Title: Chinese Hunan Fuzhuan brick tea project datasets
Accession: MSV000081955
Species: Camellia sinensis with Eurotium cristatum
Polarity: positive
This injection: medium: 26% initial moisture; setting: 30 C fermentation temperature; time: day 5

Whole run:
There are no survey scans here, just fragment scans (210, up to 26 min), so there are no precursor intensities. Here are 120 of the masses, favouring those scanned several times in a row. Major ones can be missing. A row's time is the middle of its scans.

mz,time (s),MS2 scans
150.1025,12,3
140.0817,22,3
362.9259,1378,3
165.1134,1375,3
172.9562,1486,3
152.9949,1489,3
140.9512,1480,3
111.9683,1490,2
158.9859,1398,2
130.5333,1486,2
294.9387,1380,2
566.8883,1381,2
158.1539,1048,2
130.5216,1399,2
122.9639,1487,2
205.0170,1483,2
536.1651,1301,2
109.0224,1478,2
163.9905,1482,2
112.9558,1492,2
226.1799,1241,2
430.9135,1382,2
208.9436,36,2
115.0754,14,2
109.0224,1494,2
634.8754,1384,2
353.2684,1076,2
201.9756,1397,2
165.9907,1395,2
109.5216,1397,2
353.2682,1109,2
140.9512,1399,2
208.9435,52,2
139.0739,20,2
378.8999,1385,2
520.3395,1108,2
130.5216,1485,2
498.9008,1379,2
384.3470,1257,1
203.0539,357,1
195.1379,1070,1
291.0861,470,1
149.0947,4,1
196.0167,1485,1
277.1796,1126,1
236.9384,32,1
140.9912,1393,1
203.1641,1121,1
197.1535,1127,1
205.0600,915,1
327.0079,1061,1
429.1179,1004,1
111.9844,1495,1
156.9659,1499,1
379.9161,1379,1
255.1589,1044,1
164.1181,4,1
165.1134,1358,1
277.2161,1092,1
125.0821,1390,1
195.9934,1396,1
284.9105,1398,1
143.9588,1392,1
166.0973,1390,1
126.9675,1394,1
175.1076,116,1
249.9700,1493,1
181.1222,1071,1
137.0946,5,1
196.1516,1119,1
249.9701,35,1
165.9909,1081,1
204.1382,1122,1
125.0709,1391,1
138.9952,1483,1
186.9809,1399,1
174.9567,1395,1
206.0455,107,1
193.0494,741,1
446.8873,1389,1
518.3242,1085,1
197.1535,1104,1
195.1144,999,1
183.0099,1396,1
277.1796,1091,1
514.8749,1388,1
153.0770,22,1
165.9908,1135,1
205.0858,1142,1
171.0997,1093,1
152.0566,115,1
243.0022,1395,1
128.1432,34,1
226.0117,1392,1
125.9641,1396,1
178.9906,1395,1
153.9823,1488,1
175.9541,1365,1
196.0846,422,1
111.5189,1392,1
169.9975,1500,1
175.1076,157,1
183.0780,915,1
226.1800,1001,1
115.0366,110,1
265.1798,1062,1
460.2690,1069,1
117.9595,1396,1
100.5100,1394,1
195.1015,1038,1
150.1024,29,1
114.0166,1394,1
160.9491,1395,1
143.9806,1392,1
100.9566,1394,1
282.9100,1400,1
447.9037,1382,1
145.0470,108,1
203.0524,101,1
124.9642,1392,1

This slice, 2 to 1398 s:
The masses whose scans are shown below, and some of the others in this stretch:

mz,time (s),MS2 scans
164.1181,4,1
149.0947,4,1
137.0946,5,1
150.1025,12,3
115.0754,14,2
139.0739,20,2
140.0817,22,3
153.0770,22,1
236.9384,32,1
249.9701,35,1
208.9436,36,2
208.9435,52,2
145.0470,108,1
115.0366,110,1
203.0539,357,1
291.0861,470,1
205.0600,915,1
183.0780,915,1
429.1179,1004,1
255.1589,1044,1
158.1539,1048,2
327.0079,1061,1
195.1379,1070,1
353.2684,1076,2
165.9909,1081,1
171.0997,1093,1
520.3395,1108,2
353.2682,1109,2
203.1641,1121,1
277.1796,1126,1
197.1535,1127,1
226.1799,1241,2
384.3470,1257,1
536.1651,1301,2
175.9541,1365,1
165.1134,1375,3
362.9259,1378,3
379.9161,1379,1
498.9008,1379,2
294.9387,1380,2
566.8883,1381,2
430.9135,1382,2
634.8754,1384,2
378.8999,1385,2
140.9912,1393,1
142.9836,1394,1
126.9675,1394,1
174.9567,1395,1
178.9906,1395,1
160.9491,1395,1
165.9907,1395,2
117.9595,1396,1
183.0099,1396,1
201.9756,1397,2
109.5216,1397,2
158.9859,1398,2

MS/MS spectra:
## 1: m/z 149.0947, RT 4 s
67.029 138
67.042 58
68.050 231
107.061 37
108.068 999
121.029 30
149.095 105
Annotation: Not annotated.

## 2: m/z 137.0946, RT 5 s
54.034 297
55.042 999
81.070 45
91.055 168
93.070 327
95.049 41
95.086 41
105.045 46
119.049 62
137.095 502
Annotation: By mass alone: 93.070 C7H9+, 91.055 C7H7+.

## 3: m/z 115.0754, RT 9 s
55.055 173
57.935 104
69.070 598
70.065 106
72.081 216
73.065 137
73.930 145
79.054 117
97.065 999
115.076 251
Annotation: Neutral losses: H2O to 97.065, C2H2O to 73.065, CH2O2 to 69.070, C2H4O2 to 55.055. By mass alone: 97.065 C6H9O+, 73.065 C4H9O+, 70.065 C4H8N+, 69.070 C5H9+, 55.055 C4H7+.

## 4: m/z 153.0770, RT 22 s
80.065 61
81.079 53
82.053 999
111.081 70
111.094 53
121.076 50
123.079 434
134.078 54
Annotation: Likely formula C6H8N4O ([M+H]+, ion C6H9N4O+). Estimated probability 0.81.
Ranked candidates for C6H8N4O [M+H]+:
- 2-methyl-5-(nitrosomethyl)pyrimidin-4-amine, Cc1ncc(CN=O)c(N)n1: 8%
- N-(2,6-dimethylpyrimidin-4-yl)nitrous amide, Cc1cc(NN=O)nc(C)n1: 4%
- not listed: 88%

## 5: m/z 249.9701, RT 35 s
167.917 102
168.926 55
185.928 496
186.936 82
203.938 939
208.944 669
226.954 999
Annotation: Likely inorganic or metal-containing ion. Estimated probability 0.80.

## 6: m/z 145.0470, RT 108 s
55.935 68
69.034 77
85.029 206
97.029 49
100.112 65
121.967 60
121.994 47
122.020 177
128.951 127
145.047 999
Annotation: No annotation.

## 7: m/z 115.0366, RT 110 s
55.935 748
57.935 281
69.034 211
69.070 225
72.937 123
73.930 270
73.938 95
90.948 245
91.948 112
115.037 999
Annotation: Unassigned.

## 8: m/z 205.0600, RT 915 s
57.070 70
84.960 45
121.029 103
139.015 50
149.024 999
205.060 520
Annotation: Composition C6H15NaO4P+; not identified further. This ion alone may not settle the call. Some main peaks are unassigned, so the spectrum may be mixed.

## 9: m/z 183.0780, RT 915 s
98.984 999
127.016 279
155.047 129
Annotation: [M+H]+ of C6H15O4P: Triethyl phosphate, CCOP(=O)(OCC)OCC. Estimated probability 0.98. Likely class: Organic phosphoric acids and derivatives.
Assigned peaks:
- 98.984 = H4O4P+ loss of C6H12
- 127.016 = C2H8O4P+ loss of C4H8
- 155.047 = C4H12O4P+ loss of C2H4
Ranked candidates for C6H15O4P [M+H]+:
- Triethyl phosphate, CCOP(=O)(OCC)OCC: 98%
- not listed: 2%

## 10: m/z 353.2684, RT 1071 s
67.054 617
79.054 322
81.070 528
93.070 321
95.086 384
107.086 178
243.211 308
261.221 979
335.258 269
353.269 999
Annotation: Tentatively the lipid MG 18:3 (C21H36O4, [M+H]+). Estimated probability 0.57.
Assigned peaks:
- 67.054 = C5H7+
- 79.054 = C6H7+
- 81.070 = C6H9+
- 93.070 = C7H9+
- 95.086 = C7H11+
- 107.086 = C8H11+
- 243.211 = C18H27+
- 261.221 = C18H29O+ loss of C3H8O3
- 335.258 = C21H35O3+ loss of H2O
- 353.269 = C21H37O4+ precursor

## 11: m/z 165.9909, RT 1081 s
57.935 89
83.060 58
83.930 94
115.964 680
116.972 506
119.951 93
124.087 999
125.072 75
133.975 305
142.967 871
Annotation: Likely inorganic or metal-containing ion. A better scan would help confirm this. Estimated probability 0.78.

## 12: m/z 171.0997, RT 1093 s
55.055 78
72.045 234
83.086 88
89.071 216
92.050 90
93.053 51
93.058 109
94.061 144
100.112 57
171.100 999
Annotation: Neutral losses: C6H6 to 93.053. By mass alone: 83.086 C6H11+.

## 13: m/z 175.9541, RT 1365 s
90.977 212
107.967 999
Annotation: Likely salt cluster ion: CHNO5Na3+. Estimated probability 0.96.

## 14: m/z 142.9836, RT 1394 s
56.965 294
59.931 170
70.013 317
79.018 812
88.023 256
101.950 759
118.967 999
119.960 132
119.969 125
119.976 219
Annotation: Likely inorganic or metal-containing ion. Estimated probability 0.80.

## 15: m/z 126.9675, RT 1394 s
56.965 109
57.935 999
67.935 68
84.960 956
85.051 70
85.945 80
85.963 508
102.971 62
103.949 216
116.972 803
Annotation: Likely inorganic or metal-containing ion. Estimated probability 0.80.

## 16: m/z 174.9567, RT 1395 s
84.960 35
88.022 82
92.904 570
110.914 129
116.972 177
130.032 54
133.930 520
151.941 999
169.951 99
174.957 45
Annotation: Likely inorganic or metal-containing ion. Estimated probability 0.80.

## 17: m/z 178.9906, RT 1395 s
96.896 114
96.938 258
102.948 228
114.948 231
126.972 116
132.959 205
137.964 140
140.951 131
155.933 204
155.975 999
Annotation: Likely inorganic or metal-containing ion. Estimated probability 0.80.

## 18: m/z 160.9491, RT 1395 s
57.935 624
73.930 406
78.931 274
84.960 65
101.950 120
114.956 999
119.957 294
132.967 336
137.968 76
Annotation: Likely inorganic or metal-containing ion. Estimated probability 0.80.

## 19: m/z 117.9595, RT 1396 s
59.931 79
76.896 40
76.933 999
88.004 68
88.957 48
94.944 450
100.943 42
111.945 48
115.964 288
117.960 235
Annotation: Likely inorganic or metal-containing ion. Estimated probability 0.80.

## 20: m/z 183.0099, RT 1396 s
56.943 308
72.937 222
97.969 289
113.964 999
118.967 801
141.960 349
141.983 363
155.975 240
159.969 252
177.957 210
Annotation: Likely inorganic or metal-containing ion. Estimated probability 0.80.

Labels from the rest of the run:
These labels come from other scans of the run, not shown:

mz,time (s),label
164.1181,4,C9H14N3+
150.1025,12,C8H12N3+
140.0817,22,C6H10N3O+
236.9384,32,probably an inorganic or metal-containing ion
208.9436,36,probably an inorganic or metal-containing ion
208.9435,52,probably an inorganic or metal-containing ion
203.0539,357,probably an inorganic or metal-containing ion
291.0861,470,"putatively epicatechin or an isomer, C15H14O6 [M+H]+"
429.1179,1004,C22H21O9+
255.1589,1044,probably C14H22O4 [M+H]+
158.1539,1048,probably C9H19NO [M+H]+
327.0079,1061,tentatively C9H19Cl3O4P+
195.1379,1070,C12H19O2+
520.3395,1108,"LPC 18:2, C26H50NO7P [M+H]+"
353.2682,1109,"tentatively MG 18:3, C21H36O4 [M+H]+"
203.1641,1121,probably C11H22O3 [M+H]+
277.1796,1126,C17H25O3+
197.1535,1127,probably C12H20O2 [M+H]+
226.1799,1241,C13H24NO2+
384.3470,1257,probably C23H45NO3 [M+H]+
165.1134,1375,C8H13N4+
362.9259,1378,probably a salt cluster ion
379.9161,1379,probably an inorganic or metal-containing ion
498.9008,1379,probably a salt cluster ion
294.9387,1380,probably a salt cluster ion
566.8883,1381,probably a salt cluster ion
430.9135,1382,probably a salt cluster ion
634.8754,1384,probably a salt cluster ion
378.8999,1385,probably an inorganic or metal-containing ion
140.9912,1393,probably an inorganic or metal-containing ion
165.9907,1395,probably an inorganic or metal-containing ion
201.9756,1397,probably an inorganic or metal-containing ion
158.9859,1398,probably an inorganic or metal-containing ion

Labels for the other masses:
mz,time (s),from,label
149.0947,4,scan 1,unassigned
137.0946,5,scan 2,unassigned
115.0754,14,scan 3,unassigned
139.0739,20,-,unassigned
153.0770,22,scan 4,probably C6H8N4O [M+H]+
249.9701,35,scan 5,probably an inorganic or metal-containing ion
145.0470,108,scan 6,unassigned
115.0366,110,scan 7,unassigned
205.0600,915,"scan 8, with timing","probably [M+Na]+ of the molecule that gives 183.0780 (Triethyl phosphate), usually a lab contaminant"
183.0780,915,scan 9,"Triethyl phosphate, C6H15O4P [M+H]+, usually a lab contaminant"
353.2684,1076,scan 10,"tentatively MG 18:3, C21H36O4 [M+H]+"
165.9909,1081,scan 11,probably an inorganic or metal-containing ion
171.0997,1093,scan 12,unassigned
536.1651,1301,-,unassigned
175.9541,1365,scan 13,probably a salt cluster ion
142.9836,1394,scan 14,probably an inorganic or metal-containing ion
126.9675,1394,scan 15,probably an inorganic or metal-containing ion
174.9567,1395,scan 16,probably an inorganic or metal-containing ion
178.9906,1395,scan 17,probably an inorganic or metal-containing ion
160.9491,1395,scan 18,probably an inorganic or metal-containing ion
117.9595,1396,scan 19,probably an inorganic or metal-containing ion
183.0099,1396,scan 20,probably an inorganic or metal-containing ion
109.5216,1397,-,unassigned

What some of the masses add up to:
- At 915 s, 2 masses probably come from one molecule, Triethyl phosphate (C6H15O4P), usually a lab contaminant: 183.0780 [M+H]+ and 205.0600 [M+Na]+.